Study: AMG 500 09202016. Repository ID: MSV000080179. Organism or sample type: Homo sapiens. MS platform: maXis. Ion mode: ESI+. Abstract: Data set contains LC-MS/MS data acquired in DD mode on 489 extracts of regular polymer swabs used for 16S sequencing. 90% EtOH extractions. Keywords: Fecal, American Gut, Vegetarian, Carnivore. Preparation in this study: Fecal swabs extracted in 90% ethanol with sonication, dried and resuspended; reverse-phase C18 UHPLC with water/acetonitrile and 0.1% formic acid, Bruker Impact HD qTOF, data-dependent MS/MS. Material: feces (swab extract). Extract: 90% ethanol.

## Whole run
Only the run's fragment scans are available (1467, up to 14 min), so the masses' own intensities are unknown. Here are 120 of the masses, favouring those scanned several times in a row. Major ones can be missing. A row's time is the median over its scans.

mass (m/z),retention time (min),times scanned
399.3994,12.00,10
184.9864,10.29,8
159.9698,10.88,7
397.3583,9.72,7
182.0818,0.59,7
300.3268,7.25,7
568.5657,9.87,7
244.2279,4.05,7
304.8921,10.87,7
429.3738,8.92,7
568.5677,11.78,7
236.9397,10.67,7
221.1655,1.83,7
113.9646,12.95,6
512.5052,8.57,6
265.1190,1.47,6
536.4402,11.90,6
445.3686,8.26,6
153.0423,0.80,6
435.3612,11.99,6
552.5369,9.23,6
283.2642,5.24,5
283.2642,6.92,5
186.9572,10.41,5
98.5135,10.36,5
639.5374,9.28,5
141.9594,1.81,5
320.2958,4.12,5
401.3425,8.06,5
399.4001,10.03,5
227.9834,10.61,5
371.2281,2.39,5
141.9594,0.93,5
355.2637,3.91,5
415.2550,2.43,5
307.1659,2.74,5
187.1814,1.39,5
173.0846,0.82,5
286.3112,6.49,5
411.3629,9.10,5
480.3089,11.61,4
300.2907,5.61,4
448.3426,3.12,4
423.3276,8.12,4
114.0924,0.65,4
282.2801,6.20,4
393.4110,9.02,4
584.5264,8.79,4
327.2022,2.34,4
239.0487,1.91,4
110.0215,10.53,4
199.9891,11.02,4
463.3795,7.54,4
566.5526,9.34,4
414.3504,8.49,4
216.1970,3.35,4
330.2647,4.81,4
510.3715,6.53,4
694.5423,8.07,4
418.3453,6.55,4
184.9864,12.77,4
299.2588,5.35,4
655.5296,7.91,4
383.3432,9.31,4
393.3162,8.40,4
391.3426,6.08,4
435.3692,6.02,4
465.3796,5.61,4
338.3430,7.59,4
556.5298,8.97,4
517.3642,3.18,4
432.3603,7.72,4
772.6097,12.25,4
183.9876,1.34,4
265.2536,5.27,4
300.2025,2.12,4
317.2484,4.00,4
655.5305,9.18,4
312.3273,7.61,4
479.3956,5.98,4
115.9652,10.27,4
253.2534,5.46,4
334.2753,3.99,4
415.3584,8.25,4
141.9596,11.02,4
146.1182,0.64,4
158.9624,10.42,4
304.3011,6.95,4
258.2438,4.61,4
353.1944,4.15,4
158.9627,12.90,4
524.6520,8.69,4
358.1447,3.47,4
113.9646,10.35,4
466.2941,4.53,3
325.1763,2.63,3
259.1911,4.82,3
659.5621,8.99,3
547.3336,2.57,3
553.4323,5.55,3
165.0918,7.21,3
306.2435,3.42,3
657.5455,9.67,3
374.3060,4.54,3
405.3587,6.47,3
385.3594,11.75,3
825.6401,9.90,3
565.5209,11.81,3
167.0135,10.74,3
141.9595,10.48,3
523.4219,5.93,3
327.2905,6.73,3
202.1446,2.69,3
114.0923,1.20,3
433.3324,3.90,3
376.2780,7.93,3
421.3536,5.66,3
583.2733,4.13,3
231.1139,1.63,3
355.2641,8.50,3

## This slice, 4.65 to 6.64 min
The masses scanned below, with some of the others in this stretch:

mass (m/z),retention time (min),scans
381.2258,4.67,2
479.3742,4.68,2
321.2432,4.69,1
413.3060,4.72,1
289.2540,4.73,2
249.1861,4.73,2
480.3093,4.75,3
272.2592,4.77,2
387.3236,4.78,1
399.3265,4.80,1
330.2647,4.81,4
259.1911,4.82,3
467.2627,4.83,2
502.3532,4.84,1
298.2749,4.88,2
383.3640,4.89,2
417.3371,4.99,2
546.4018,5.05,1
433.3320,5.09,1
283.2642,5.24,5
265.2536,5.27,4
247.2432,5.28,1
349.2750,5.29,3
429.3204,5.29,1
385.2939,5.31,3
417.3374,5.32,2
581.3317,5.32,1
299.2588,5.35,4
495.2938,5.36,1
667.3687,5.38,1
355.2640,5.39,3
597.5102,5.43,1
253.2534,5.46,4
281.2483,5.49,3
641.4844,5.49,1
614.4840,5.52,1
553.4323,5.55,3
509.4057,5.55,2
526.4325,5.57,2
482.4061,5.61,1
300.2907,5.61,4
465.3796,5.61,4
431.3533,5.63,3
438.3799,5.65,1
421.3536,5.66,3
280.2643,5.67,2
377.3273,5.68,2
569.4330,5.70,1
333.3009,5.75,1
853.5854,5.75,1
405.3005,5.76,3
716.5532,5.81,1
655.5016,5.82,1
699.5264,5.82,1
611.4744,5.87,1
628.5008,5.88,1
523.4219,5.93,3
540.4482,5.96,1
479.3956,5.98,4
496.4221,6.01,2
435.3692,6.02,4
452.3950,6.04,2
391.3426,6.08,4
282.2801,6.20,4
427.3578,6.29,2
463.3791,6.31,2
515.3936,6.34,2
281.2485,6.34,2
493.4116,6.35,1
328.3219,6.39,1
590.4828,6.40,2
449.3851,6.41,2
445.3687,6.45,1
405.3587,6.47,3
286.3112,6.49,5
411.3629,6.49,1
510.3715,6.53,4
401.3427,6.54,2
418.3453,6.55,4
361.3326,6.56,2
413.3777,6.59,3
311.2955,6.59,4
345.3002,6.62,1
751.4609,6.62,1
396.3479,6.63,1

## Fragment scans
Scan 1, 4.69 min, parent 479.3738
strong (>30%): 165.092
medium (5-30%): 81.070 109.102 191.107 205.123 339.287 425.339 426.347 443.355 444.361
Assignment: C29H51O5+; most likely C29H50O5 as [M+H]+. No structure assigned. (p = 0.94). Likely class: Prenol lipids.
Structure candidates for C29H50O5 [M+H]+, most likely first:
Cc1c(C)c2c(c(C)c1O)CCC(C)(CCCC(C)CCCC(C)(O)CCC(O)C(C)(C)O)O2 (0.29)
Cc1c(C)c2c(c(C)c1O)CCC(C)(CCCC(CO)CCCC(CO)CCCC(C)CO)O2 (0.07)
CCC(O)C(O)CCC(C)(O)CCCC(C)CCCC1(C)CCc2c(C)c(O)c(C)c(C)c2O1 (0.06)
none of these (0.58)
Annotated peaks:
443.355 C29H47O3+ loss of 2 H2O
205.123 C13H17O2+
191.107 C12H15O2+
165.092 C10H13O2+
109.102 C8H13+
81.070 C6H9+

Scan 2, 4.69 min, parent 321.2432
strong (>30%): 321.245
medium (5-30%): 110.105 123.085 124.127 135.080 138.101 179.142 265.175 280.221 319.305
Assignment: Tentative composition C20H33O3+.

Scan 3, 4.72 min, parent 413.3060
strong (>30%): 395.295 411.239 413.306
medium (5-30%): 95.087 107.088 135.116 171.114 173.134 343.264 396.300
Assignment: Ion formula C27H41O3+; adduct and structure open.

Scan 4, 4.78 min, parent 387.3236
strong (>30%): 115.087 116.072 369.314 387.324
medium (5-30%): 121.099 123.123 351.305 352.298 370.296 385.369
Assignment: C21H43N2O4+; most likely C21H42N2O4 as [M+H]+. No structure assigned. (p = 0.83). Likely class: Carboxylic acids and derivatives.
Structure candidates for C21H42N2O4 [M+H]+, most likely first:
CCCCCCCCCCCCCC(O)CC(=O)NCCCC(N)C(=O)O (in silico) (0.05)
CCCCCCCCCCCCC(O)CC(=O)NCCCCC(N)C(=O)O (in silico) (0.03)
none of these (0.92)
Annotated peaks:
387.324 C21H43N2O4+ (precursor)
370.296 C21H40NO4+ loss of NH3
369.314 C21H41N2O3+ loss of H2O
116.072 C5H10NO2+
115.087 C5H11N2O+

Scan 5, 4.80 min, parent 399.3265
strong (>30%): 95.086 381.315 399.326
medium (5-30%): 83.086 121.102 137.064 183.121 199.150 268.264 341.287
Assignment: Ion formula C27H43O2+; adduct and structure open.

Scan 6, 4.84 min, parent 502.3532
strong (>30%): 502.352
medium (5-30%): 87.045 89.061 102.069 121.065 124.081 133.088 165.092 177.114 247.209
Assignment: Tentative composition C24H53ClNO7+. This spectrum alone may not be enough to confirm it. (p = 0.52).
Structure candidates for C24H49ClO7 [M+NH4]+, most likely first:
CCCCCCCCCCOCCOCCOCCOCCOCCOCCOCCCl (0.24)
none of these (0.76)
Annotated peaks:
502.352 C24H53ClNO7+ (precursor)
165.092 C10H13O2+
121.065 C8H9O+
87.045 C4H7O2+

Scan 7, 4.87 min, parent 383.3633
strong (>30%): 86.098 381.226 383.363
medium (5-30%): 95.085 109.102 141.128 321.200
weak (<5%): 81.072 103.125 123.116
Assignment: Fragments with one fitting formula: 109.102 C8H13+, 95.085 C7H11+, 86.098 C5H12N+. Commonly read as 86.098 (leucine or isoleucine immonium), though other structures fit. No formula scored well. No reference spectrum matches.

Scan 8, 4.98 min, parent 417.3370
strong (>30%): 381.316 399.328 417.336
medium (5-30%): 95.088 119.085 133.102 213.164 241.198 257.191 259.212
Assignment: Ion formula C27H45O3+; adduct and structure open. (p = 1.00). Likely class: Steroids and steroid derivatives.
Structure candidates for C27H44O3 [M+H]+, most likely first:
Calcitriol, C=C1C(=CC=C2CCCC3(C)C2CCC3C(C)CCCC(C)(C)O)CC(O)CC1O (0.25)
Secalciferol, C=C1CCC(O)CC1=CC=C1CCCC2(C)C1CCC2C(C)CCC(O)C(C)(C)O (0.17)
Tacalcitol, C=C1C(=CC=C2CCCC3(C)C2CCC3C(C)CCC(O)C(C)C)CC(O)CC1O (0.08)
none of these (0.50)
Annotated peaks:
417.336 C27H45O3+ (precursor)
399.328 C27H43O2+ loss of H2O
381.316 C27H41O+ loss of 2 H2O
257.191 C18H25O+ loss of C9H20O2
241.198 C18H25+ loss of C9H20O3
213.164 C16H21+
133.102 C10H13+

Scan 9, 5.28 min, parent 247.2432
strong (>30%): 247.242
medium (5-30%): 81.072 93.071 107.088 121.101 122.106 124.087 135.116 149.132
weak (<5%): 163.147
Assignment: Ion formula C18H31+; adduct and structure open. This scan alone may not settle the call.

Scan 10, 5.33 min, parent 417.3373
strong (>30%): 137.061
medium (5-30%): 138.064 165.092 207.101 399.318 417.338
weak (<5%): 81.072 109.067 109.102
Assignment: Ion formula C27H45O3+; adduct and structure open. (p = 0.98).
Annotated peaks:
417.338 C27H45O3+ (precursor)
165.092 C10H13O2+
137.061 C8H9O2+
109.102 C8H13+

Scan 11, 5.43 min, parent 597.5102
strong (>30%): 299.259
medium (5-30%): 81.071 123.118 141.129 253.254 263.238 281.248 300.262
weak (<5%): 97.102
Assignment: Ion formula C36H69O6+; adduct and structure open. (p = 1.00). Likely class: Fatty Acyls.
Annotated peaks:
299.259 C18H35O3+
281.248 C18H33O2+
263.238 C18H31O+
253.254 C17H33O+
141.129 C9H17O+
123.118 C9H15+
97.102 C7H13+

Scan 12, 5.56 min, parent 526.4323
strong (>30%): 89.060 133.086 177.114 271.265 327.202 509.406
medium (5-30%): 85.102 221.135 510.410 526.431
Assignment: C27H60NO8+; most likely C27H56O8 as [M+NH4]+. No structure assigned. (p = 0.89). Likely class: Organooxygen compounds.
Structure candidates for C27H56O8 [M+NH4]+, most likely first:
CCCCCCCCCCCCCOCCOCCOCCOCCOCCOCCOCCO (0.23)
CC(C)CCCCCCCCCCOCCOCCOCCOCCOCCOCCOCCO (0.16)
none of these (0.61)
Annotated peaks:
526.431 C27H60NO8+ (precursor)
509.406 C27H57O8+ loss of NH3
327.202 C14H31O8+ loss of C13H29N
271.265 C17H35O2+
85.102 C6H13+

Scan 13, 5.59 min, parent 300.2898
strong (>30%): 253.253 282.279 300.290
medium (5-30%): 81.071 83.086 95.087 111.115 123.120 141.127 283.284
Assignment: Ion formula C18H38NO2+; adduct and structure open.

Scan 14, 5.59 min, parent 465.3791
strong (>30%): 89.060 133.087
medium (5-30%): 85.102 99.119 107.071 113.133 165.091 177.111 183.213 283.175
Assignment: [M+H]+ of C25H52O7; a weak lead is CCCCCCCCCCCCCOCCOCCOCCOCCOCCOCCO or something close to it. (p = 0.50). Likely class: Organooxygen compounds.
Structure candidates for C25H52O7 [M+H]+, most likely first:
CCCCCCCCCCCCCOCCOCCOCCOCCOCCOCCO (0.38)
CC(C)CCCCCCCCCCOCCOCCOCCOCCOCCOCCO (0.06)
none of these (0.56)
Annotated peaks:
165.091 C10H13O2+
113.133 C8H17+
107.071 C4H11O3+
85.102 C6H13+

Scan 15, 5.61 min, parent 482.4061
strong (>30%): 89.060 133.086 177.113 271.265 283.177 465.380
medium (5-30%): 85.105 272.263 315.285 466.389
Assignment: Comes out with scan 14, and together they fit one molecule, C25H52O7, as [M+H]+ there and [M+NH4]+ here. The ion is then C25H56NO7+.
Structure candidates for C25H52O7 [M+NH4]+, most likely first:
CCCCCCCCCCCCCOCCOCCOCCOCCOCCOCCO (0.29)
CC(C)CCCCCCCCCCOCCOCCOCCOCCOCCOCCO (0.07)
none of these (0.64)
Annotated peaks:
465.380 C25H53O7+ loss of NH3
283.177 C12H27O7+ loss of C13H29N

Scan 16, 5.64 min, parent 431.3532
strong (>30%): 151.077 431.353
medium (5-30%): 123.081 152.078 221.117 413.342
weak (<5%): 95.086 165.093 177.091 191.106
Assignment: C28H47O3+; most likely C28H46O3 as [M+H]+. No structure assigned. (p = 0.84). Likely class: Prenol lipids.
Structure candidates for C28H46O3 [M+H]+, most likely first:
Cc1c(O)cc2c(c1C)OC(C)(C(=O)CCC(C)CCCC(C)CCCC(C)C)CC2 (in silico) (0.08)
Cc1c(O)cc2c(c1C)OC(C)(CCCC(C)CCCC(C)CCCC(C)C)CC2=O (0.04)
none of these (0.88)
Annotated peaks:
431.353 C28H47O3+ (precursor)
413.342 C28H45O2+ loss of H2O
177.091 C11H13O2+
165.093 C10H13O2+
151.077 C9H11O2+
123.081 C8H11O+
95.086 C7H11+

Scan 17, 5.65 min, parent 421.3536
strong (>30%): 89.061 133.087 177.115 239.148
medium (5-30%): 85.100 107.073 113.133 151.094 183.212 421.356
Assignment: C23H49O6+; most likely C23H48O6 as [M+H]+. No structure assigned. This scan alone may not settle the call. (p = 0.76).
Annotated peaks:
421.356 C23H49O6+ (precursor)
183.212 C13H27+
113.133 C8H17+

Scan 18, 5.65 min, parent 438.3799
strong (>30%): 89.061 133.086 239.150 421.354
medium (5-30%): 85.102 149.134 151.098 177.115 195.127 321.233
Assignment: Elutes with scan 17, and the two masses fit one molecule, C23H48O6, as [M+H]+ there and [M+NH4]+ here. The ion is then C23H52NO6+.
Structure candidates for C23H48O6 [M+NH4]+, most likely first:
2-[2-[2-[2-(2-tridecoxyethoxy)ethoxy]ethoxy]ethoxy]ethanol, CCCCCCCCCCCCCOCCOCCOCCOCCOCCO (0.38)
CCCCCCCCCC(CCC)OCCOCCOCCOCCOCCO (0.04)
CCCCCCCC(CCCCC)OCCOCCOCCOCCOCCO (0.03)
CCCCCCCCC(CCCC)OCCOCCOCCOCCOCCO (0.03)
none of these (0.52)
Annotated peaks:
421.354 C23H49O6+ loss of NH3
239.150 C10H23O6+ loss of C13H29N
151.098 C6H15O4+
149.134 C11H17+
85.102 C6H13+

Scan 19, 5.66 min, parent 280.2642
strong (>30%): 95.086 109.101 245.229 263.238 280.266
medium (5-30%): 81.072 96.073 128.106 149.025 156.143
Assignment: A weak lead: FA 18:2 amide, C18H33NO, [M+H]+.

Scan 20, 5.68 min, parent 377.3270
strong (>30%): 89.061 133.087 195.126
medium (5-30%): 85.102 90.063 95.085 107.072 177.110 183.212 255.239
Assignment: C21H45O5+; most likely C21H44O5 as [M+H]+. No structure assigned. This scan alone may not settle the call. (p = 0.76).
Structure candidates for C21H44O5 [M+H]+, most likely first:
2-[2-[2-(2-tridecoxyethoxy)ethoxy]ethoxy]ethanol, CCCCCCCCCCCCCOCCOCCOCCOCCO (0.28)
none of these (0.72)
Annotated peaks:
183.212 C13H27+ loss of C8H18O5
107.072 C4H11O3+
95.085 C7H11+
85.102 C6H13+

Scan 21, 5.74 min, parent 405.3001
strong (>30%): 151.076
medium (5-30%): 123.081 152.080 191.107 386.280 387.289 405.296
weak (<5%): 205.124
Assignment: Ion formula C25H41O4+; adduct and structure open. (p = 1.00). Likely class: Prenol lipids.
Annotated peaks:
205.124 C13H17O2+
191.107 C12H15O2+
151.076 C9H11O2+
123.081 C8H11O+

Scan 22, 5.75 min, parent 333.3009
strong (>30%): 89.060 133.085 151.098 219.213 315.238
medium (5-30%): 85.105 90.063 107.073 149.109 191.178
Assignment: C19H41O4+; most likely C19H40O4 as [M+H]+. No structure assigned.

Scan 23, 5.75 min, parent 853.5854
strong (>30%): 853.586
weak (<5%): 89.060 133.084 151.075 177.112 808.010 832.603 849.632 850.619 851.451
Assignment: Tentative composition C42H86NaO15+. Another ion of the same compound would help confirm this.

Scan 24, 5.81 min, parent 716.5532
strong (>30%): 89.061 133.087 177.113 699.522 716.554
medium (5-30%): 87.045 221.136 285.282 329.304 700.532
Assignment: Tentative composition C36H78NO12+. This scan alone may not settle the call.

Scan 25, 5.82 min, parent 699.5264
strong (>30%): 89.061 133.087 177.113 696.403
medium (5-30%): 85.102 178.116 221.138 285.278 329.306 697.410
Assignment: Tentative composition C36H75O12+. Another ion of the same compound would help confirm this. (p = 0.53).
Annotated peaks:
329.306 C20H41O3+
177.113 C8H17O4+
133.087 C6H13O3+
89.061 C4H9O2+
85.102 C6H13+

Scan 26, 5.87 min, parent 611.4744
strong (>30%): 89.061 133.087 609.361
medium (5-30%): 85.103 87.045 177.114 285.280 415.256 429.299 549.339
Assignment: Ion formula C32H67O10+; adduct and structure open. (p = 0.97). Likely class: Organooxygen compounds.
Annotated peaks:
415.256 C18H39O10+ loss of C14H28
285.280 C18H37O2+
177.114 C8H17O4+
133.087 C6H13O3+
89.061 C4H9O2+
87.045 C4H7O2+

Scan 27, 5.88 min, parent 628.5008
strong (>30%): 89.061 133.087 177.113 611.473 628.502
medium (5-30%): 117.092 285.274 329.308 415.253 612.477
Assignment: Ion formula C32H70NO10+; adduct and structure open. (p = 0.98). Likely class: Organooxygen compounds.
Annotated peaks:
628.502 C32H70NO10+ (precursor)
329.308 C20H41O3+
177.113 C8H17O4+
133.087 C6H13O3+
117.092 C6H13O2+
89.061 C4H9O2+

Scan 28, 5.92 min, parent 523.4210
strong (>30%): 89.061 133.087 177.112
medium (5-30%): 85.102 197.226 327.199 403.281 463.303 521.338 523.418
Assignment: C28H59O8+; most likely C28H58O8 as [M+H]+. No structure assigned. (p = 0.86). Likely class: Organooxygen compounds. This scan alone may not settle the call.
Structure candidates for C28H58O8 [M+H]+, most likely first:
CCCCCCCCCCCCCCOCCOCCOCCOCCOCCOCCOCCO (0.38)
none of these (0.62)
Annotated peaks:
523.418 C28H59O8+ (precursor)
85.102 C6H13+

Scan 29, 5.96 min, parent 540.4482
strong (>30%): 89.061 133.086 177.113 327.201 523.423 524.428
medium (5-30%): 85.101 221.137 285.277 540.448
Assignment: Comes out with scan 28, and the two masses fit one molecule, C28H58O8, as [M+H]+ there and [M+NH4]+ here. So this ion is probably C28H62NO8+.
Annotated peaks:
540.448 C28H62NO8+ (precursor)
523.423 C28H59O8+ loss of NH3
85.101 C6H13+

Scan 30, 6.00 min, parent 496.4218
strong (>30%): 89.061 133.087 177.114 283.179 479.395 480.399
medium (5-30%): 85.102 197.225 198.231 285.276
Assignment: Tentative composition C26H58NO7+. This scan alone may not settle the call. (p = 0.73).
Structure candidates for C26H54O7 [M+NH4]+, most likely first:
3,6,9,12,15,18-Hexaoxadotriacontan-1-ol, CCCCCCCCCCCCCCOCCOCCOCCOCCOCCOCCO (0.24)
none of these (0.76)
Annotated peaks:
479.395 C26H55O7+ loss of NH3
85.102 C6H13+

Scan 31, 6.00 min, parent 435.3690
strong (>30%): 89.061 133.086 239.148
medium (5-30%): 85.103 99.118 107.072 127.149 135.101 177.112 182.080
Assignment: Tentative composition C24H51O6+. This scan alone may not settle the call. (p = 0.72).
Structure candidates for C24H50O6 [M+H]+, most likely first:
CCCCCCCCCCCCCCOCCOCCOCCOCCOCCO (0.25)
CCCCCCCCOCCOCCOCCOCCOCCOCCCCCC (0.06)
none of these (0.69)
Annotated peaks:
127.149 C9H19+
99.118 C7H15+

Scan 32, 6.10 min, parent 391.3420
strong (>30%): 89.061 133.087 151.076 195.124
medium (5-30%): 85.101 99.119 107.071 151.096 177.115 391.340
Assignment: C22H47O5+; most likely C22H46O5 as [M+H]+. No structure assigned. (p = 0.97). Likely class: Organooxygen compounds.
Structure candidates for C22H46O5 [M+H]+, most likely first:
2-[2-[2-(2-tetradecoxyethoxy)ethoxy]ethoxy]ethanol, CCCCCCCCCCCCCCOCCOCCOCCOCCO (0.48)
none of these (0.52)
Annotated peaks:
391.340 C22H47O5+ (precursor)
195.124 C8H19O5+ loss of C14H28
107.071 C4H11O3+
85.101 C6H13+

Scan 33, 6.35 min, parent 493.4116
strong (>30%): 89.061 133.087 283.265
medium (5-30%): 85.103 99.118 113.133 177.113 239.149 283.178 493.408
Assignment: C27H57O7+; most likely C27H56O7 as [M+H]+. No structure assigned. (p = 0.91). Likely class: Organooxygen compounds.
Structure candidates for C27H56O7 [M+H]+, most likely first:
CCCCCCCCCCCCCCCOCCOCCOCCOCCOCCOCCO (0.45)
none of these (0.55)
Annotated peaks:
493.408 C27H57O7+ (precursor)
283.178 C12H27O7+
113.133 C8H17+
99.118 C7H15+
85.103 C6H13+

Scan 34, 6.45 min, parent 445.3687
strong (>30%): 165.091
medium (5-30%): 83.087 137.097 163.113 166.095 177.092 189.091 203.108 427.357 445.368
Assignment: Ion formula C29H49O3+; adduct and structure open. (p = 1.00). Likely class: Prenol lipids.
Annotated peaks:
445.368 C29H49O3+ (precursor)
427.357 C29H47O2+ loss of H2O
203.108 C13H15O2+
189.091 C12H13O2+
177.092 C11H13O2+
165.091 C10H13O2+
163.113 C11H15O+
137.097 C9H13O+
83.087 C6H11+

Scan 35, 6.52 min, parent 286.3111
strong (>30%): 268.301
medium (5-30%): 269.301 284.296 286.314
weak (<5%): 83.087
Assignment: Mass differences fit H2O to 268.301. Formula candidates: C18H40NO+ 0.91. Top candidate: [M+H]+ of C18H39NO. Under C18H40NO+: assigned ions: 268.301 C18H38N+, 83.087 C6H11+. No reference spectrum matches.

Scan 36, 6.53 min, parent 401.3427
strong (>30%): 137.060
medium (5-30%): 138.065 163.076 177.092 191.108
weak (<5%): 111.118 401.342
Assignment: Ion formula C27H45O2+; adduct and structure open. (p = 0.99). Likely class: Prenol lipids.
Annotated peaks:
401.342 C27H45O2+ (precursor)
191.108 C12H15O2+
177.092 C11H13O2+
163.076 C10H11O2+
137.060 C8H9O2+
111.118 C8H15+

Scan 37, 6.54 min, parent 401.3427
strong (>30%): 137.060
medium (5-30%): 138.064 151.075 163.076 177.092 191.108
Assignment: Ion formula C27H45O2+; adduct and structure open. (p = 0.99). Likely class: Prenol lipids.
Annotated peaks:
191.108 C12H15O2+
177.092 C11H13O2+
163.076 C10H11O2+
137.060 C8H9O2+

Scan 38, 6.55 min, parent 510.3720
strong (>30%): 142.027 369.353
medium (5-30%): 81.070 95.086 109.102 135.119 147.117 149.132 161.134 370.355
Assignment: C29H52NO4P, [M+H]+: CC(C)CCCC(C)C1CCC2C3CC=C4CC(OP(=O)(O)OCCN)CCC4(C)C3CCC12C or an isomer (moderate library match).
Annotated peaks:
369.353 C27H45+ loss of C2H8NO4P
161.134 C12H17+
149.132 C11H17+
147.117 C11H15+
142.027 C2H9NO4P+
109.102 C8H13+
95.086 C7H11+
81.070 C6H9+

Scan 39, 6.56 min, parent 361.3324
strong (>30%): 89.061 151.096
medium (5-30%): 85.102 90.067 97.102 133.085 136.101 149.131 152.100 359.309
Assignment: C21H45O4+; most likely C21H44O4 as [M+H]+. No structure assigned. (p = 0.93). Likely class: Organooxygen compounds.
Structure candidates for C21H44O4 [M+H]+, most likely first:
2-[2-(2-pentadecoxyethoxy)ethoxy]ethanol, CCCCCCCCCCCCCCCOCCOCCOCCO (0.40)
1-[2-[2-(2-pentoxyethoxy)ethoxy]ethoxy]decane, CCCCCCCCCCOCCOCCOCCOCCCCC (0.03)
1-[2-[2-(2-heptoxyethoxy)ethoxy]ethoxy]octane, CCCCCCCCOCCOCCOCCOCCCCCCC (0.03)
none of these (0.54)
Annotated peaks:
151.096 C6H15O4+
97.102 C7H13+
85.102 C6H13+

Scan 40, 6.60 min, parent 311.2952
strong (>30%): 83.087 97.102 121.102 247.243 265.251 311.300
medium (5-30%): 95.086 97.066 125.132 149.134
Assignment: C20H39O2+; most likely C20H38O2 as [M+H]+. No structure assigned. (p = 0.94). Likely class: Fatty Acyls.
Annotated peaks:
311.300 C20H39O2+ (precursor)
247.243 C18H31+
149.134 C11H17+
121.102 C9H13+
97.102 C7H13+
97.066 C6H9O+
95.086 C7H11+
83.087 C6H11+

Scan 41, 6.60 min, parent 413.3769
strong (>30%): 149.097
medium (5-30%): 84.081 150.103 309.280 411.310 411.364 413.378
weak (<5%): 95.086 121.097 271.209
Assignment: Tentative composition C29H49O+. (p = 0.71). Likely class: Prenol lipids. This scan alone may not settle the call.
Annotated peaks:
413.378 C29H49O+ (precursor)
149.097 C10H13O+
95.086 C7H11+

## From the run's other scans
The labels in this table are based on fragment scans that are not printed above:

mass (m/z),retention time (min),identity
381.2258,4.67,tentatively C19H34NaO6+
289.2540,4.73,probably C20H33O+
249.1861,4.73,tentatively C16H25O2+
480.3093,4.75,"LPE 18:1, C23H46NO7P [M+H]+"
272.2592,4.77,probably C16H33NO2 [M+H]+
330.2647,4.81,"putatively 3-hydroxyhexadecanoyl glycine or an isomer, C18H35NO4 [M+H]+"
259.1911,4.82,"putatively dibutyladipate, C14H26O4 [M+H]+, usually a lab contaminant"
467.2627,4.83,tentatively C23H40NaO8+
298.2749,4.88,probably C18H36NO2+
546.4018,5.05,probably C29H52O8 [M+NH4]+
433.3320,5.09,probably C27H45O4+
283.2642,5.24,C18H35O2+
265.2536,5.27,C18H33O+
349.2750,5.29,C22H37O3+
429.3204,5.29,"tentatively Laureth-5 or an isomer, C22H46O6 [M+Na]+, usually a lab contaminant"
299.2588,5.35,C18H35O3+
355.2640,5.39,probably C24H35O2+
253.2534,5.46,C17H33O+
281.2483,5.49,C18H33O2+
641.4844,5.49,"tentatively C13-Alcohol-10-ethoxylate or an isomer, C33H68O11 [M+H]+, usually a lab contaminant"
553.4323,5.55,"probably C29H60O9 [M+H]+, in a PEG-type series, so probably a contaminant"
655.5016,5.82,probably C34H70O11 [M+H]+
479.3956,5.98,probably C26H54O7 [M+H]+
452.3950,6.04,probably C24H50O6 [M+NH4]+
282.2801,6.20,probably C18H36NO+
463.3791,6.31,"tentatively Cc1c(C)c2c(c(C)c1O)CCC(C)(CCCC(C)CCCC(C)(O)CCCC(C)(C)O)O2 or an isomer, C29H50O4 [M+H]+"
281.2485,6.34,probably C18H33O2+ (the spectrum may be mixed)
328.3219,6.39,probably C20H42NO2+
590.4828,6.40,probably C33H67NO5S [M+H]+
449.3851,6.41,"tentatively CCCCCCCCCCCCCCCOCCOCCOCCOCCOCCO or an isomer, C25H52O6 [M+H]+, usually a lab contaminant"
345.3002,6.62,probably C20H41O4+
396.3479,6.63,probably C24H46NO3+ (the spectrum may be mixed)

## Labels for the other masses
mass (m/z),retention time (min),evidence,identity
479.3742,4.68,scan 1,probably C29H50O5 [M+H]+
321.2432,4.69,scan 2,tentatively C20H33O3+
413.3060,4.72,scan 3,probably C27H41O3+
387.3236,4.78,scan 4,probably C21H42N2O4 [M+H]+
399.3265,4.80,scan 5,probably C27H43O2+
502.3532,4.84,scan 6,tentatively C24H53ClNO7+
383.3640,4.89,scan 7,no label
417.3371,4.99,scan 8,C27H45O3+
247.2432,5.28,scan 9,probably C18H31+
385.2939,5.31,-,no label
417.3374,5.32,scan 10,C27H45O3+
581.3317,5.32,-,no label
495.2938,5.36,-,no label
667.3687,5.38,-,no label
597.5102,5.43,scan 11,C36H69O6+
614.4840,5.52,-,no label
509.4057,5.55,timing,probably [M+H]+ of the molecule that gives 526.4325 (C27H56O8)
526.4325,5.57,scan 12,probably C27H56O8 [M+NH4]+
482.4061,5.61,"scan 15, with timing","probably [M+NH4]+ of the molecule that gives 465.3796 (tentatively CCCCCCCCCCCCCOCCOCCOCCOCCOCCOCCO or an isomer), usually a lab contaminant"
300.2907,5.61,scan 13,probably C18H38NO2+
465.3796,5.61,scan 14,"tentatively CCCCCCCCCCCCCOCCOCCOCCOCCOCCOCCO or an isomer, C25H52O7 [M+H]+, usually a lab contaminant"
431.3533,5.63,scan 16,probably C28H46O3 [M+H]+
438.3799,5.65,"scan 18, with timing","probably [M+NH4]+ of the molecule that gives 421.3536 (C23H48O6), in a PEG-type series, so probably a contaminant"
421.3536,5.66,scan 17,"probably C23H48O6 [M+H]+, in a PEG-type series, so probably a contaminant"
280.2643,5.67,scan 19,"tentatively FA 18:2 amide, C18H33NO [M+H]+"
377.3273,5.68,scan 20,"probably C21H44O5 [M+H]+, in a PEG-type series, so probably a contaminant"
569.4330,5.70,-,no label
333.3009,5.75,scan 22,"probably C19H40O4 [M+H]+, in a PEG-type series, so probably a contaminant"
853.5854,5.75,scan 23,tentatively C42H86NaO15+
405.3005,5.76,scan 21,C25H41O4+
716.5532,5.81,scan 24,tentatively C36H78NO12+
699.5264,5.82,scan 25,tentatively C36H75O12+
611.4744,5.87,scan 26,C32H67O10+
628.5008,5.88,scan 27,C32H70NO10+
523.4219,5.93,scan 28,probably C28H58O8 [M+H]+
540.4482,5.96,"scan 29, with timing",probably [M+NH4]+ of the molecule that gives 523.4219 (C28H58O8)
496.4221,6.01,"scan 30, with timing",probably [M+NH4]+ of the molecule that gives 479.3956 (C26H54O7)
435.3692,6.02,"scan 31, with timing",probably [M+H]+ of the molecule that gives 452.3950 (C24H50O6)
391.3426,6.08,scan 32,probably C22H46O5 [M+H]+
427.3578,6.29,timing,probably [M+H-2H2O]+ of the molecule that gives 463.3791 (C29H50O4)
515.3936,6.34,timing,probably [M+Na]+ of the molecule that gives 493.4116 (C27H56O7)
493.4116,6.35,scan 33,probably C27H56O7 [M+H]+
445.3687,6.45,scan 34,C29H49O3+
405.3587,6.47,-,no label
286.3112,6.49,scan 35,no label
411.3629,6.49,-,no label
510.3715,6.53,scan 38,"tentatively CC(C)CCCC(C)C1CCC2C3CC=C4CC(OP(=O)(O)OCCN)CCC4(C)C3CCC12C or an isomer, C29H52NO4P [M+H]+"
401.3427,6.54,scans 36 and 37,C27H45O2+
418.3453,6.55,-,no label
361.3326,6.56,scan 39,probably C21H44O4 [M+H]+
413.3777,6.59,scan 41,tentatively C29H49O+
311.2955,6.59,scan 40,probably C20H38O2 [M+H]+
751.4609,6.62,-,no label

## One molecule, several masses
- At 5.57 min, 2 masses probably come from one molecule, C27H56O8: 526.4325 [M+NH4]+ and 509.4057 [M+H]+.
- At 5.61 min, 2 masses probably come from one molecule, tentatively CCCCCCCCCCCCCOCCOCCOCCOCCOCCOCCO or an isomer (C25H52O7), usually a lab contaminant: 465.3796 [M+H]+ and 482.4061 [M+NH4]+.
- At 5.66 min, 2 masses probably come from one molecule, C23H48O6, in a PEG-type series, so probably a contaminant: 421.3536 [M+H]+ and 438.3799 [M+NH4]+.
- At 5.93 min, 2 masses probably come from one molecule, C28H58O8: 523.4219 [M+H]+ and 540.4482 [M+NH4]+.
- At 5.98 min, 2 masses probably come from one molecule, C26H54O7: 479.3956 [M+H]+ and 496.4221 [M+NH4]+.
- At 6.04 min, 2 masses probably come from one molecule, C24H50O6: 452.3950 [M+NH4]+ and 435.3692 [M+H]+.
- At 6.31 min, 2 masses probably come from one molecule, tentatively Cc1c(C)c2c(c(C)c1O)CCC(C)(CCCC(C)CCCC(C)(O)CCCC(C)(C)O)O2 or an isomer (C29H50O4): 463.3791 [M+H]+ and 427.3578 [M+H-2H2O]+.
- At 6.35 min, 2 masses probably come from one molecule, C27H56O7: 493.4116 [M+H]+ and 515.3936 [M+Na]+.